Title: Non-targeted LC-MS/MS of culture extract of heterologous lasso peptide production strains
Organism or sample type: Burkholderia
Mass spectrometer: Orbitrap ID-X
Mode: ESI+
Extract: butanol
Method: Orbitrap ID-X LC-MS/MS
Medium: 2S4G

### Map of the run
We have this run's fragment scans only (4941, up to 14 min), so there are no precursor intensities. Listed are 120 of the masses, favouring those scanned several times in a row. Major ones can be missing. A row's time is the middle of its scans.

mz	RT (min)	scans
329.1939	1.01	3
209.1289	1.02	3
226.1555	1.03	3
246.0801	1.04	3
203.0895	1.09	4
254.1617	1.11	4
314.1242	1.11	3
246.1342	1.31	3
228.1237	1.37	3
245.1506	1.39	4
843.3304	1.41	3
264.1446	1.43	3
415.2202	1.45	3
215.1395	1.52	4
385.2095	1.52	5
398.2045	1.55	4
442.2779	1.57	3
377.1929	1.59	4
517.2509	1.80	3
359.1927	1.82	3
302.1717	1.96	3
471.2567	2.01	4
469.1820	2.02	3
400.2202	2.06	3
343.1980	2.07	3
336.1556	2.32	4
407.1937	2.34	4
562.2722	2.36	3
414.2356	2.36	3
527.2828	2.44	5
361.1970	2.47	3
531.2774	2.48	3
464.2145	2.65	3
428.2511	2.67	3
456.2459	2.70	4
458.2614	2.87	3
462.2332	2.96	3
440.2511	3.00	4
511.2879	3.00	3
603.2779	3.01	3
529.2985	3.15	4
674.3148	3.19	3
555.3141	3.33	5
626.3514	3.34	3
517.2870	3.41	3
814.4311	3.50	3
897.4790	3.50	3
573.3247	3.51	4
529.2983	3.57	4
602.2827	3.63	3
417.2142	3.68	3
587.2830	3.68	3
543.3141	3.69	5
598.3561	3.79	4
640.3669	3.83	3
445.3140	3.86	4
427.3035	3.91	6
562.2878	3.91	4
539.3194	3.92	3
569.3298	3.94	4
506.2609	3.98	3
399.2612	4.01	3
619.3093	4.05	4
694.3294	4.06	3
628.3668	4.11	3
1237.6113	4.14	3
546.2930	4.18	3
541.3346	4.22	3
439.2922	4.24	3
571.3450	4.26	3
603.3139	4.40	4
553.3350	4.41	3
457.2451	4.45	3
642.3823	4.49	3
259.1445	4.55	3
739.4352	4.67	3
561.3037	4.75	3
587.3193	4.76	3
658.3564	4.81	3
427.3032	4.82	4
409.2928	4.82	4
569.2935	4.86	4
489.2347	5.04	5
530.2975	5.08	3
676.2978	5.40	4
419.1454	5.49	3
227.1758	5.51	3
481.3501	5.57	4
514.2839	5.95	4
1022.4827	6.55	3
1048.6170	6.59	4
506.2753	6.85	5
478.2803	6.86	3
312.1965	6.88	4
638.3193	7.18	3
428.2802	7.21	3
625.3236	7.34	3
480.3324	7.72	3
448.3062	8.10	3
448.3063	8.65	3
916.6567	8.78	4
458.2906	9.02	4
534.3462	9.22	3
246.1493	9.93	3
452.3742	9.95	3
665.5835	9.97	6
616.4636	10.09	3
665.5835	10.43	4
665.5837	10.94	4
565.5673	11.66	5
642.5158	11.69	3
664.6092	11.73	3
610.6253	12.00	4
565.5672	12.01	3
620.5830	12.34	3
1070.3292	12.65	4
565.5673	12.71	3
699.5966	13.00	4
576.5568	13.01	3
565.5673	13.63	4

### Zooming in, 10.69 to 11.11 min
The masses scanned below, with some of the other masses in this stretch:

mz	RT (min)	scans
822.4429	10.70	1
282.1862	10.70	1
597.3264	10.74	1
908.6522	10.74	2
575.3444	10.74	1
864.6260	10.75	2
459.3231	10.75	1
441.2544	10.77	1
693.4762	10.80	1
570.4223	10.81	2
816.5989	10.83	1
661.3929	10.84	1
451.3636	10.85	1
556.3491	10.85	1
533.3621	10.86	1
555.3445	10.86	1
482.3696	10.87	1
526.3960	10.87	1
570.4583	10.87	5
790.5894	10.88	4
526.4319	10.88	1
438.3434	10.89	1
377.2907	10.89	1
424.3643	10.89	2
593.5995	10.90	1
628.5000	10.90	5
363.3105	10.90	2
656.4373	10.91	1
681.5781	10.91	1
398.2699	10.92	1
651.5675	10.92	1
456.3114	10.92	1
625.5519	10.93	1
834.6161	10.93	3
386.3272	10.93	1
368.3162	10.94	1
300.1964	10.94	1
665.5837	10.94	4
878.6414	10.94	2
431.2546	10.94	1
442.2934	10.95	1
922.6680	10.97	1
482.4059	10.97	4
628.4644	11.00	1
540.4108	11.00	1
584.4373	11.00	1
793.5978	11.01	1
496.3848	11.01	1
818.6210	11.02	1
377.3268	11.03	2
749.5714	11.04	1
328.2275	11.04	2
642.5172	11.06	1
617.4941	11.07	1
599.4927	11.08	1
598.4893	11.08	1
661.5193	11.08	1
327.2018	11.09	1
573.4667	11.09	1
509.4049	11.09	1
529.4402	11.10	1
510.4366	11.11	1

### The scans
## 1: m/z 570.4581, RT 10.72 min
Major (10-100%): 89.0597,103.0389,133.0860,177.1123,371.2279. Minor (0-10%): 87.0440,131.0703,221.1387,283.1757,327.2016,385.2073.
C29H64NO9+; most likely C29H60O9 as [M+NH4]+. No structure assigned. Class: Organooxygen compounds.
Possible structures for C29H60O9 [M+NH4]+ (probability):
  CCCCCCCCCCCC(C)OCCOCCOCCOCCOCCOCCOCCOCCO: 26%
  CCCCCCCCCCCCCOCCOCCOCCOCCOCCOCCOCCOCCO: 14%
  CCCCCCCCCCC(CC)OCCOCCOCCOCCOCCOCCOCCOCCO (in silico): 4%
  CCCCCCC(CCCCCC)OCCOCCOCCOCCOCCOCCOCCOCCO (in silico): 3%
  none of these: 53%
Peak formulas, by exact mass:
  87.0440 = C4H7O2+
  89.0597 = C4H9O2+
  103.0389 = C4H7O3+
  133.0860 = C6H13O3+
  177.1123 = C8H17O4+
  283.1757 = C12H27O7+
  371.2279 = C16H35O9+ (loss of C13H29N)

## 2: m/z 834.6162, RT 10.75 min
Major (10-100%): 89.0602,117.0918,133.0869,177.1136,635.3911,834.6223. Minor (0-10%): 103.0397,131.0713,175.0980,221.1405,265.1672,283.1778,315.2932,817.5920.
Tentatively CCCCCCCCCCCCCOCCOCCOCCOCCOCCOCCOCCOCCOCCOCCOCCOCCOCCOCCO or a related isomer (C41H84O15, [M+NH4]+). Class: Organooxygen compounds.
Possible structures for C41H84O15 [M+NH4]+ (probability):
  CCCCCCCCCCCCCOCCOCCOCCOCCOCCOCCOCCOCCOCCOCCOCCOCCOCCOCCO: 37%
  CC(C)CCCCCCCCCCOCCOCCOCCOCCOCCOCCOCCOCCOCCOCCOCCOCCOCCOCCO: 5%
  none of these: 58%
Peak formulas, by exact mass:
  89.0602 = C4H9O2+
  103.0397 = C4H7O3+
  117.0918 = C6H13O2+
  131.0713 = C6H11O3+
  133.0869 = C6H13O3+
  817.5920 = C41H85O15+ (loss of NH3)
  834.6223 = C41H88NO15+ (precursor)

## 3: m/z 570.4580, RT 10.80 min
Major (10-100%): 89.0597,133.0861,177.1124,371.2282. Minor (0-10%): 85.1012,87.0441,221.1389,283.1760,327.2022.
C29H64NO9+; most likely C29H60O9 as [M+NH4]+. No structure assigned. Class: Organooxygen compounds.
Possible structures for C29H60O9 [M+NH4]+ (probability):
  CCCCCCCCCCCC(C)OCCOCCOCCOCCOCCOCCOCCOCCO: 26%
  CCCCCCCCCCCCCOCCOCCOCCOCCOCCOCCOCCOCCO: 14%
  CCCCCCCCCCC(CC)OCCOCCOCCOCCOCCOCCOCCOCCO (in silico): 4%
  CCCCCCC(CCCCCC)OCCOCCOCCOCCOCCOCCOCCOCCO (in silico): 3%
  none of these: 53%
Peak formulas, by exact mass:
  85.1012 = C6H13+
  87.0441 = C4H7O2+
  89.0597 = C4H9O2+
  133.0861 = C6H13O3+
  177.1124 = C8H17O4+
  283.1760 = C12H27O7+
  371.2282 = C16H35O9+ (loss of C13H29N)

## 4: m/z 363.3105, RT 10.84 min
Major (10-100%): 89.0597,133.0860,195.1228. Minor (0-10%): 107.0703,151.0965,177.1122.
Tentatively 3,6,9,12-Tetraoxatetracosan-1-ol, CCCCCCCCCCCCOCCOCCOCCOCCO or a related isomer (C20H42O5, [M+H]+). Class: Organooxygen compounds.
Peak formulas, by exact mass:
  151.0965 = C6H15O4+
  195.1228 = C8H19O5+ (loss of C12H24)

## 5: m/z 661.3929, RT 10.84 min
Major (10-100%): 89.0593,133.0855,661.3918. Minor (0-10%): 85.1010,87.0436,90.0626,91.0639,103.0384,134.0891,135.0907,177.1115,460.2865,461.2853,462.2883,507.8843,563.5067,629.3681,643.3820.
C35H58NaO10+; most likely C35H58O10 as [M+Na]+. No structure assigned. This ion alone may not settle the call.
Peak formulas, by exact mass:
  85.1010 = C6H13+
  87.0436 = C4H7O2+
  103.0384 = C4H7O3+
  629.3681 = C34H54NaO9+ (loss of CH4O)
  643.3820 = C35H56NaO9+ (loss of H2O)
  661.3918 = C35H58NaO10+ (precursor)

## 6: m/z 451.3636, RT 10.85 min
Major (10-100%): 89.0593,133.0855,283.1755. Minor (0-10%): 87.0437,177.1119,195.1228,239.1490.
Tentatively Hexaethylene glycol monododecyl ether, CCCCCCCCCCCCOCCOCCOCCOCCOCCOCCO or a related isomer (C24H50O7, [M+H]+). Class: Organooxygen compounds.
Peak formulas, by exact mass:
  195.1228 = C8H19O5+
  283.1755 = C12H27O7+ (loss of C12H24)

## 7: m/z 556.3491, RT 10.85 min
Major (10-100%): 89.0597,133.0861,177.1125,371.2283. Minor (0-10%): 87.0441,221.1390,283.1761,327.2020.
Best ion formula, uncertain: C29H50NO9+.
Peak formulas, by exact mass:
  87.0441 = C4H7O2+
  89.0597 = C4H9O2+
  133.0861 = C6H13O3+
  177.1125 = C8H17O4+
  283.1761 = C12H27O7+
  371.2283 = C16H35O9+ (loss of C13H15N)

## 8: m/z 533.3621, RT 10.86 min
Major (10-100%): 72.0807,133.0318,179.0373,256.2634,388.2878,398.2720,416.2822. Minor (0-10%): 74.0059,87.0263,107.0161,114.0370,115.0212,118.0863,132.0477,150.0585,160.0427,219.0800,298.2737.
Ranked ion formulas (unconfirmed): C27H53N2O6S+ 0.79. Assuming C27H53N2O6S+: assigned product ions: 416.2822 C22H42NO4S+, 398.2720 C22H40NO3S+, 388.2878 C21H42NO3S+, 298.2737 C18H36NO2+, 256.2634 C16H34NO+, 179.0373 C6H11O4S+, 160.0427 C6H10NO2S+, 150.0585 C5H12NO2S+, 133.0318 C5H9O2S+, 132.0477 C5H10NOS+, 118.0863 C5H12NO2+, 115.0212 C5H7OS+, 114.0370 C5H8NS+, 107.0161 C3H7O2S+, 87.0263 C4H7S+, 74.0059 C2H4NS+, 72.0807 C4H10N+. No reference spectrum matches.

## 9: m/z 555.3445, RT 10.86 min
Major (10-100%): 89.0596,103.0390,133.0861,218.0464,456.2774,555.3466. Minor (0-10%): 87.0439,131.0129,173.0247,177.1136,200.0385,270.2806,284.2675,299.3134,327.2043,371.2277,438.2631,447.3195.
By mass alone: 133.0861 C6H13O3+, 103.0390 C4H7O3+, 89.0596 C4H9O2+, 87.0439 C4H7O2+. No formula scored well. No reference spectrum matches.

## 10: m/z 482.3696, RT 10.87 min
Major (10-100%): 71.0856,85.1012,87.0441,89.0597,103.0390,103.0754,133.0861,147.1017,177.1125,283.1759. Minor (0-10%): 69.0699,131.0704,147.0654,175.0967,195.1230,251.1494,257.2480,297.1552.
C24H52NO8+; most likely C24H48O8 as [M+NH4]+. No structure assigned.
Possible structures for C24H48O8 [M+NH4]+ (probability):
  3,6,9,12,15,18-Hexaoxatriacontanoic acid, CCCCCCCCCCCCOCCOCCOCCOCCOCCOCC(=O)O: 24%
  none of these: 76%
Peak formulas, by exact mass:
  71.0856 = C5H11+
  85.1012 = C6H13+
  87.0441 = C4H7O2+
  89.0597 = C4H9O2+
  103.0390 = C4H7O3+
  103.0754 = C5H11O2+
  131.0704 = C6H11O3+
  133.0861 = C6H13O3+
  147.0654 = C6H11O4+
  147.1017 = C7H15O3+
  177.1125 = C8H17O4+
  195.1230 = C8H19O5+
  251.1494 = C11H23O6+
  257.2480 = C16H33O2+
  283.1759 = C12H27O7+ (loss of C12H25NO)
  297.1552 = C12H25O8+ (loss of C12H27N)

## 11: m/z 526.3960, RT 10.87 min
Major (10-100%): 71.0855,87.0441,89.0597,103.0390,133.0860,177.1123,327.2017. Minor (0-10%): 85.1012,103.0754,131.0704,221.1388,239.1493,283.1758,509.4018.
C26H56NO9+; most likely C26H52O9 as [M+NH4]+. No structure assigned.
Peak formulas, by exact mass:
  71.0855 = C5H11+
  85.1012 = C6H13+
  87.0441 = C4H7O2+
  89.0597 = C4H9O2+
  103.0390 = C4H7O3+
  103.0754 = C5H11O2+
  133.0860 = C6H13O3+
  177.1123 = C8H17O4+
  239.1493 = C10H23O6+
  283.1758 = C12H27O7+
  327.2017 = C14H31O8+ (loss of C12H25NO)

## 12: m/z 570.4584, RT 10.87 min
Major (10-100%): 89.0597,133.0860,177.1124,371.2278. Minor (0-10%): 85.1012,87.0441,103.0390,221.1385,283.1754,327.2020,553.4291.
C29H64NO9+; most likely C29H60O9 as [M+NH4]+. No structure assigned. Class: Organooxygen compounds.
Possible structures for C29H60O9 [M+NH4]+ (probability):
  CCCCCCCCCCCC(C)OCCOCCOCCOCCOCCOCCOCCOCCO: 26%
  CCCCCCCCCCCCCOCCOCCOCCOCCOCCOCCOCCOCCO: 14%
  CCCCCCCCCCC(CC)OCCOCCOCCOCCOCCOCCOCCOCCO (in silico): 4%
  CCCCCCC(CCCCCC)OCCOCCOCCOCCOCCOCCOCCOCCO (in silico): 3%
  none of these: 53%
Peak formulas, by exact mass:
  85.1012 = C6H13+
  87.0441 = C4H7O2+
  89.0597 = C4H9O2+
  103.0390 = C4H7O3+
  133.0860 = C6H13O3+
  177.1124 = C8H17O4+
  371.2278 = C16H35O9+ (loss of C13H29N)

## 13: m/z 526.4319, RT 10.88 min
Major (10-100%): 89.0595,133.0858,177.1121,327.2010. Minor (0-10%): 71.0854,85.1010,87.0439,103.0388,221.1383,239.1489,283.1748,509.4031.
C27H60NO8+; most likely C27H56O8 as [M+NH4]+. No structure assigned. Class: Organooxygen compounds.
Possible structures for C27H56O8 [M+NH4]+ (probability):
  CCCCCCCCCCCCCOCCOCCOCCOCCOCCOCCOCCO: 19%
  CCCCCCCCCCCC(C)OCCOCCOCCOCCOCCOCCOCCO (in silico): 10%
  none of these: 71%
Peak formulas, by exact mass:
  71.0854 = C5H11+
  85.1010 = C6H13+
  87.0439 = C4H7O2+
  103.0388 = C4H7O3+
  327.2010 = C14H31O8+ (loss of C13H29N)

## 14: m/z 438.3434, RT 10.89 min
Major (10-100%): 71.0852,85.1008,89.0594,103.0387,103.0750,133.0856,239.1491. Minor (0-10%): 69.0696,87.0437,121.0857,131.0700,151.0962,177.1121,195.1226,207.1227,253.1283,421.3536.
C22H48NO7+; most likely C22H44O7 as [M+NH4]+. No structure assigned.
Peak formulas, by exact mass:
  71.0852 = C5H11+
  85.1008 = C6H13+
  87.0437 = C4H7O2+
  89.0594 = C4H9O2+
  103.0387 = C4H7O3+
  103.0750 = C5H11O2+
  133.0856 = C6H13O3+
  151.0962 = C6H15O4+
  177.1121 = C8H17O4+
  195.1226 = C8H19O5+
  239.1491 = C10H23O6+ (loss of C12H25NO)

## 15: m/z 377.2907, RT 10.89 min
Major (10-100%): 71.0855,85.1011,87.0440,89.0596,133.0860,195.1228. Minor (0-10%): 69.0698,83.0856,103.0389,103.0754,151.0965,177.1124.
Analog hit: Laureth-5 | CCCCCCCCCCCCOCCOCCOCCOCCOCCO | [M+H]+ | delta -30.0470 | -C2H6. Ion C20H41O6+, neutral C20H40O6. Treat the relationship as a lead only.
Peak formulas, by exact mass:
  69.0698 = C5H9+
  71.0855 = C5H11+
  83.0856 = C6H11+
  85.1011 = C6H13+
  87.0440 = C4H7O2+
  89.0596 = C4H9O2+
  103.0389 = C4H7O3+
  133.0860 = C6H13O3+
  151.0965 = C6H15O4+
  177.1124 = C8H17O4+
  195.1228 = C8H19O5+ (loss of C12H22O)

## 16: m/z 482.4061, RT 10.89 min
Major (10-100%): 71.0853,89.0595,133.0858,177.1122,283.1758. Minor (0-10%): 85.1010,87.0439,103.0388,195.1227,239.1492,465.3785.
C25H56NO7+; most likely C25H52O7 as [M+NH4]+. No structure assigned. Class: Organooxygen compounds.
Possible structures for C25H52O7 [M+NH4]+ (probability):
  CCCCCCCCCCCCCOCCOCCOCCOCCOCCOCCO: 27%
  CCCCCCCCCCCC(C)OCCOCCOCCOCCOCCOCCO (in silico): 8%
  none of these: 65%
Peak formulas, by exact mass:
  71.0853 = C5H11+
  85.1010 = C6H13+
  87.0439 = C4H7O2+
  103.0388 = C4H7O3+
  195.1227 = C8H19O5+
  239.1492 = C10H23O6+
  283.1758 = C12H27O7+ (loss of C13H29N)
  465.3785 = C25H53O7+ (loss of NH3)

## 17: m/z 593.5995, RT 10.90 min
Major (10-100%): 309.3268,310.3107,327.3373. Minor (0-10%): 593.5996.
Likely CCCCCCCCCCCCCCCCCC(=O)NCCNC(=O)CCCCCCCCCCCCCCCCC or a close isomer (C38H76N2O2, [M+H]+). Class: Fatty Acyls.
Peak formulas, by exact mass:
  309.3268 = C20H41N2+
  310.3107 = C20H40NO+
  327.3373 = C20H43N2O+
  593.5996 = C38H77N2O2+ (precursor)

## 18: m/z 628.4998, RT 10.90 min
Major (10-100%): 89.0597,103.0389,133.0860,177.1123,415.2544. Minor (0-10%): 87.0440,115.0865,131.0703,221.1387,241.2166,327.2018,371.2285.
C32H70NO10+; most likely C32H66O10 as [M+NH4]+. No structure assigned. Class: Organooxygen compounds.
Possible structures for C32H66O10 [M+NH4]+ (probability):
  CCCCCCCCCCCCCCOCCOCCOCCOCCOCCOCCOCCOCCOCCO: 50%
  none of these: 50%
Peak formulas, by exact mass:
  87.0440 = C4H7O2+
  89.0597 = C4H9O2+
  103.0389 = C4H7O3+
  133.0860 = C6H13O3+
  177.1123 = C8H17O4+
  415.2544 = C18H39O10+

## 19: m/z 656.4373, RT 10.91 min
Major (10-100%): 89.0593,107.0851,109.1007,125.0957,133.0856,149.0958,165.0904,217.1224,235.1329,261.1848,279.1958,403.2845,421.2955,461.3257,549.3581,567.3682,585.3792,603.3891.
Elutes with scan 5, and together they fit one molecule, C35H58O10, as [M+Na]+ there and [M+NH4]+ here. The ion is then C35H62NO10+.
Peak formulas, by exact mass:
  107.0851 = C8H11+
  109.1007 = C8H13+
  125.0957 = C8H13O+
  149.0958 = C10H13O+
  165.0904 = C10H13O2+
  217.1224 = C14H17O2+
  235.1329 = C14H19O3+
  261.1848 = C17H25O2+
  279.1958 = C17H27O3+
  403.2845 = C25H39O4+
  421.2955 = C25H41O5+
  461.3257 = C28H45O5+ (loss of C7H17NO5)
  567.3682 = C35H51O6+
  585.3792 = C35H53O7+
  603.3891 = C35H55O8+ (loss of 2 H2O + NH3)

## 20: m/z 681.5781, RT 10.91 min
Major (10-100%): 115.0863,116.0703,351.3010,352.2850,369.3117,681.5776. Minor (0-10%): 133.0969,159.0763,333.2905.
Tentatively CCCCCCCCCCCCCC(CC(=O)NC(CCCN)C(=O)O)OC(=O)CC(O)CCCCCCCC1CC1CCCCCC or a related isomer (C40H76N2O6, [M+H]+). Class: Carboxylic acids and derivatives.
Possible structures for C40H76N2O6 [M+H]+ (probability):
  CCCCCCCCCCCCCC(CC(=O)NC(CCCN)C(=O)O)OC(=O)CC(O)CCCCCCCC1CC1CCCCCC: 19%
  CCCCCCCCCCCCCC(CC(=O)NC(CCCN)C(=O)O)OC(=O)C(O)CCCCCCCCC1CC1CCCCCC: 19%
  none of these: 62%
Peak formulas, by exact mass:
  115.0863 = C5H11N2O+
  116.0703 = C5H10NO2+
  333.2905 = C21H37N2O+
  351.3010 = C21H39N2O2+
  352.2850 = C21H38NO3+
  369.3117 = C21H41N2O3+
  681.5776 = C40H77N2O6+ (precursor)

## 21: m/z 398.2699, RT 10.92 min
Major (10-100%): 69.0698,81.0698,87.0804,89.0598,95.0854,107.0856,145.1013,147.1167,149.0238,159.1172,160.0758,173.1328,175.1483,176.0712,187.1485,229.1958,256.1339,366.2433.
Formula only (level 4): ion C25H36NO3+; adduct uncertain.
Peak formulas, by exact mass:
  69.0698 = C5H9+
  81.0698 = C6H9+
  87.0804 = C5H11O+
  95.0854 = C7H11+
  107.0856 = C8H11+
  145.1013 = C11H13+
  147.1167 = C11H15+
  149.0238 = C8H5O3+
  159.1172 = C12H15+
  160.0758 = C10H10NO+
  173.1328 = C13H17+
  175.1483 = C13H19+
  176.0712 = C10H10NO2+
  187.1485 = C14H19+
  229.1958 = C17H25+ (loss of C8H11NO3)
  256.1339 = C16H18NO2+ (loss of C9H18O)
  366.2433 = C24H32NO2+ (loss of CH4O)

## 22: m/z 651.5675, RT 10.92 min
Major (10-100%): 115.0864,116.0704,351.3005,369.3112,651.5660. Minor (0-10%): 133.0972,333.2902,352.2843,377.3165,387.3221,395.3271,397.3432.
C39H75N2O5+; most likely C39H74N2O5 as [M+H]+. No structure assigned. Class: Carboxylic acids and derivatives.
Possible structures for C39H74N2O5 [M+H]+ (probability):
  CCCCCCCCC=CCCCCCCCC(=O)OC(CCCCCCCCCCCCC)CC(=O)NC(CCCN)C(=O)O (in silico): 9%
  CCCCCCCCC=CCCCCCCCC(=O)OC(CCCCCCCC)CCCCCCC(=O)NC(CCCN)C(=O)O: 7%
  none of these: 84%
Peak formulas, by exact mass:
  115.0864 = C5H11N2O+
  116.0704 = C5H10NO2+
  333.2902 = C21H37N2O+
  351.3005 = C21H39N2O2+
  352.2843 = C21H38NO3+
  369.3112 = C21H41N2O3+
  377.3165 = C23H41N2O2+
  651.5660 = C39H75N2O5+ (precursor)

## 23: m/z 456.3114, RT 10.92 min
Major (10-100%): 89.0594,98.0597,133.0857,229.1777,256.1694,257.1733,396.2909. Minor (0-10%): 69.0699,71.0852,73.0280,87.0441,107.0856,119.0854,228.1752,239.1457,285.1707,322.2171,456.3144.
Best ion formula, uncertain: C28H42NO4+. A better scan would help confirm this.
Peak formulas, by exact mass:
  69.0699 = C5H9+
  71.0852 = C5H11+
  87.0441 = C4H7O2+
  98.0597 = C5H8NO+
  107.0856 = C8H11+
  119.0854 = C9H11+
  228.1752 = C16H22N+
  256.1694 = C17H22NO+
  396.2909 = C26H38NO2+ (loss of C2H4O2)
  456.3144 = C28H42NO4+ (precursor)

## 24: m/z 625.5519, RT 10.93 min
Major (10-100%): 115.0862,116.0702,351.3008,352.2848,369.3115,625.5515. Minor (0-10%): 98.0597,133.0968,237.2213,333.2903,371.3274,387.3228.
Tentatively CCCCCCCCCCCCCCCC(=O)OC(CCCCCCCCCCCCC)CC(=O)NC(CCCN)C(=O)O or a related isomer (C37H72N2O5, [M+H]+). Class: Carboxylic acids and derivatives.
Possible structures for C37H72N2O5 [M+H]+ (probability):
  CCCCCCCCCCCCCCCC(=O)OC(CCCCCCCCCCCCC)CC(=O)NC(CCCN)C(=O)O: 42%
  CCCCCCCCCCCCCCCC(=O)OC(CCCCCCCC)CCCCCCC(=O)NC(CCCN)C(=O)O: 4%
  none of these: 54%
Peak formulas, by exact mass:
  115.0862 = C5H11N2O+
  116.0702 = C5H10NO2+
  237.2213 = C16H29O+
  333.2903 = C21H37N2O+
  351.3008 = C21H39N2O2+
  352.2848 = C21H38NO3+
  369.3115 = C21H41N2O3+
  371.3274 = C21H43N2O3+
  625.5515 = C37H73N2O5+ (precursor)

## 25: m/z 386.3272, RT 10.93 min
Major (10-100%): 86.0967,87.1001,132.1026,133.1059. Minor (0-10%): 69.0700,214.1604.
Composition C22H44NO4+; not identified further. Class: Carboxylic acids and derivatives.
Peak formulas, by exact mass:
  69.0700 = C5H9+
  86.0967 = C5H12N+
  132.1026 = C6H14NO2+

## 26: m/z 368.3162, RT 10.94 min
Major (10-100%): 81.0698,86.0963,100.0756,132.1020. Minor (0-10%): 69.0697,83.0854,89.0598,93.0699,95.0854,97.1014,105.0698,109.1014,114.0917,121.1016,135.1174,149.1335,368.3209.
Lipid FA 16:1 amide of leucine (C22H41NO3, [M+H]+); chains and positions are not fixed.
Peak formulas, by exact mass:
  69.0697 = C5H9+
  81.0698 = C6H9+
  83.0854 = C6H11+
  86.0963 = C5H12N+
  95.0854 = C7H11+
  97.1014 = C7H13+
  100.0756 = C5H10NO+
  105.0698 = C8H9+
  121.1016 = C9H13+
  132.1020 = C6H14NO2+

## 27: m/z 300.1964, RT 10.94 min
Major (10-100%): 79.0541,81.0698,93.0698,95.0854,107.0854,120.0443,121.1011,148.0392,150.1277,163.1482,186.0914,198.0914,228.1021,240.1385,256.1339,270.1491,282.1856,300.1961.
Composition C19H26NO2+; not identified further.
Peak formulas, by exact mass:
  79.0541 = C6H7+
  81.0698 = C6H9+
  93.0698 = C7H9+
  95.0854 = C7H11+
  107.0854 = C8H11+ (loss of C11H15NO2)
  120.0443 = C7H6NO+ (loss of C12H20O)
  121.1011 = C9H13+ (loss of C10H13NO2)
  148.0392 = C8H6NO2+ (loss of C11H20)
  150.1277 = C10H16N+ (loss of C9H10O2)
  163.1482 = C12H19+ (loss of C7H7NO2)
  186.0914 = C12H12NO+ (loss of C7H14O)
  198.0914 = C13H12NO+ (loss of C6H14O)
  228.1021 = C14H14NO2+ (loss of C5H12)
  240.1385 = C16H18NO+ (loss of C3H8O)
  256.1339 = C16H18NO2+ (loss of C3H8)
  270.1491 = C17H20NO2+ (loss of C2H6)
  282.1856 = C19H24NO+ (loss of H2O)
  300.1961 = C19H26NO2+ (precursor)

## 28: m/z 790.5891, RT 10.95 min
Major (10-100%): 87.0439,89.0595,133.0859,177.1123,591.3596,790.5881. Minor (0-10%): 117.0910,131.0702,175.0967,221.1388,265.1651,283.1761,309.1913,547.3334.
C39H84NO14+; most likely C39H80O14 as [M+NH4]+. No structure assigned. Class: Organooxygen compounds.
Peak formulas, by exact mass:
  87.0439 = C4H7O2+
  89.0595 = C4H9O2+
  117.0910 = C6H13O2+
  131.0702 = C6H11O3+
  133.0859 = C6H13O3+
  175.0967 = C8H15O4+
  177.1123 = C8H17O4+
  221.1388 = C10H21O5+
  591.3596 = C26H55O14+ (loss of C13H29N)
  790.5881 = C39H84NO14+ (precursor)

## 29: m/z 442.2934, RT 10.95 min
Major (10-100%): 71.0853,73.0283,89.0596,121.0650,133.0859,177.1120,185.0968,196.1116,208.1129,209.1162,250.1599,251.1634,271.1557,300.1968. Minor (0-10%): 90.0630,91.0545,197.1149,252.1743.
By mass alone: 133.0859 C6H13O3+, 121.0650 C8H9O+, 91.0545 C7H7+, 89.0596 C4H9O2+, 73.0283 C3H5O2+, 71.0853 C5H11+. No formula scored well. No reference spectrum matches.

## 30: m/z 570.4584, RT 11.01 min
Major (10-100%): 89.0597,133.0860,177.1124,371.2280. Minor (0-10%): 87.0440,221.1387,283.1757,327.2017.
C29H64NO9+; most likely C29H60O9 as [M+NH4]+. No structure assigned. Class: Organooxygen compounds.
Possible structures for C29H60O9 [M+NH4]+ (probability):
  CCCCCCCCCCCC(C)OCCOCCOCCOCCOCCOCCOCCOCCO: 26%
  CCCCCCCCCCCCCOCCOCCOCCOCCOCCOCCOCCOCCO: 14%
  CCCCCCCCCCC(CC)OCCOCCOCCOCCOCCOCCOCCOCCO (in silico): 4%
  CCCCCCC(CCCCCC)OCCOCCOCCOCCOCCOCCOCCOCCO (in silico): 3%
  none of these: 53%
Peak formulas, by exact mass:
  87.0440 = C4H7O2+
  89.0597 = C4H9O2+
  133.0860 = C6H13O3+
  177.1124 = C8H17O4+
  371.2280 = C16H35O9+ (loss of C13H29N)

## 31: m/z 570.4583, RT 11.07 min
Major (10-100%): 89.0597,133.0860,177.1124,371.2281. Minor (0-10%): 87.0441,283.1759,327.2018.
C29H64NO9+; most likely C29H60O9 as [M+NH4]+. No structure assigned. Class: Organooxygen compounds.
Possible structures for C29H60O9 [M+NH4]+ (probability):
  CCCCCCCCCCCC(C)OCCOCCOCCOCCOCCOCCOCCOCCO: 26%
  CCCCCCCCCCCCCOCCOCCOCCOCCOCCOCCOCCOCCO: 14%
  CCCCCCCCCCC(CC)OCCOCCOCCOCCOCCOCCOCCOCCO (in silico): 4%
  CCCCCCC(CCCCCC)OCCOCCOCCOCCOCCOCCOCCOCCO (in silico): 3%
  none of these: 53%
Peak formulas, by exact mass:
  87.0441 = C4H7O2+
  89.0597 = C4H9O2+
  133.0860 = C6H13O3+
  177.1124 = C8H17O4+
  283.1759 = C12H27O7+
  327.2018 = C14H31O8+
  371.2281 = C16H35O9+ (loss of C13H29N)

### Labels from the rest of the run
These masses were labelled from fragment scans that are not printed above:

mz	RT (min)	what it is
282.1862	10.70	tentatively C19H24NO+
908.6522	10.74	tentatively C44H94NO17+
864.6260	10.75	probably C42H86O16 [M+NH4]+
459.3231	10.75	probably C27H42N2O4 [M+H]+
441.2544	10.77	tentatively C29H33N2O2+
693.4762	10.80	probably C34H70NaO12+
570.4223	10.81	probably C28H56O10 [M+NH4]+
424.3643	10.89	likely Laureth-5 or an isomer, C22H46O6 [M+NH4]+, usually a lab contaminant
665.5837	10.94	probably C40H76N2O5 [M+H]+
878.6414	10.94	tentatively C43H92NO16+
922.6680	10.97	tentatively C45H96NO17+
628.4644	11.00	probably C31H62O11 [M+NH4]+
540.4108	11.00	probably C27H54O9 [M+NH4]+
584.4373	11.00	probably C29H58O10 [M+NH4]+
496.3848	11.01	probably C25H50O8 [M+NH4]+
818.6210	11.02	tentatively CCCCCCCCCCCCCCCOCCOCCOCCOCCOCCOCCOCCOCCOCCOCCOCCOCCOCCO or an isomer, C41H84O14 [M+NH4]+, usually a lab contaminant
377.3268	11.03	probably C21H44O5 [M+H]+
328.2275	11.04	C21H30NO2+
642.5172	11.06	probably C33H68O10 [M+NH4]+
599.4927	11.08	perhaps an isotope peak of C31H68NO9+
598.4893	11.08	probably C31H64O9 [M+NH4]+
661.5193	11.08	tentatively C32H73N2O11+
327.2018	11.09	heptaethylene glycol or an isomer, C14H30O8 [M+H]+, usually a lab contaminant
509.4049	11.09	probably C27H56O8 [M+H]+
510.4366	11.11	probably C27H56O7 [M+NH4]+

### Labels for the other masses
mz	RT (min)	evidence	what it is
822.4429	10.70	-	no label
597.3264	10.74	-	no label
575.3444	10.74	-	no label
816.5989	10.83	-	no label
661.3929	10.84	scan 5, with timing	probably [M+Na]+ of the molecule that gives 656.4373 (C35H58O10)
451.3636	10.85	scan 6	tentatively Hexaethylene glycol monododecyl ether or an isomer, C24H50O7 [M+H]+, usually a lab contaminant
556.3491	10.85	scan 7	tentatively C29H50NO9+
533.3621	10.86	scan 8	no label
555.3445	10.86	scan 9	no label
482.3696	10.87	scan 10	probably C24H48O8 [M+NH4]+
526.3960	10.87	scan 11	probably C26H52O9 [M+NH4]+
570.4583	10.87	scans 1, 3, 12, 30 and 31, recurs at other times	probably C29H60O9 [M+NH4]+ (perhaps background, or a peak's tail)
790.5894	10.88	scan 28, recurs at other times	probably C39H80O14 [M+NH4]+ (perhaps background, or a peak's tail)
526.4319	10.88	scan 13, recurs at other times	probably C27H56O8 [M+NH4]+ (perhaps background, or a peak's tail)
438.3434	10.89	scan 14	probably C22H44O7 [M+NH4]+
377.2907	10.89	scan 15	probably C20H40O6 [M+H]+
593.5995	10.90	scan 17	likely CCCCCCCCCCCCCCCCCC(=O)NCCNC(=O)CCCCCCCCCCCCCCCCC or an isomer, C38H76N2O2 [M+H]+, usually a lab contaminant
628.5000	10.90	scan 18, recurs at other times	probably C32H66O10 [M+NH4]+ (perhaps background, or a peak's tail)
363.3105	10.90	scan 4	tentatively 3,6,9,12-Tetraoxatetracosan-1-ol or an isomer, C20H42O5 [M+H]+, usually a lab contaminant
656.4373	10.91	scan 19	probably C35H58O10 [M+NH4]+
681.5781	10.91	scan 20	tentatively CCCCCCCCCCCCCC(CC(=O)NC(CCCN)C(=O)O)OC(=O)CC(O)CCCCCCCC1CC1CCCCCC or an isomer, C40H76N2O6 [M+H]+
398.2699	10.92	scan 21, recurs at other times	C25H36NO3+ (perhaps background, or a peak's tail)
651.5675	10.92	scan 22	probably C39H74N2O5 [M+H]+
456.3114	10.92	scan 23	tentatively C28H42NO4+
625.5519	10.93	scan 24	tentatively CCCCCCCCCCCCCCCC(=O)OC(CCCCCCCCCCCCC)CC(=O)NC(CCCN)C(=O)O or an isomer, C37H72N2O5 [M+H]+
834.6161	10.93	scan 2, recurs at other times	tentatively CCCCCCCCCCCCCOCCOCCOCCOCCOCCOCCOCCOCCOCCOCCOCCOCCOCCOCCO or an isomer, C41H84O15 [M+NH4]+, usually a lab contaminant (perhaps background, or a peak's tail)
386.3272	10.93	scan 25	C22H44NO4+
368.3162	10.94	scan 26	FA 16:1 amide of leucine, C22H41NO3 [M+H]+
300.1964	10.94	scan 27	C19H26NO2+
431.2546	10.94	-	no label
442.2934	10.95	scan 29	no label
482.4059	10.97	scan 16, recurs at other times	probably C25H52O7 [M+NH4]+ (perhaps background, or a peak's tail)
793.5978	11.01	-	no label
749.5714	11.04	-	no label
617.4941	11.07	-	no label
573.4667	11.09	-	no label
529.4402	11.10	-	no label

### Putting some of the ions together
- At 10.91 min, 2 masses probably come from one molecule, C35H58O10: 656.4373 [M+NH4]+ and 661.3929 [M+Na]+.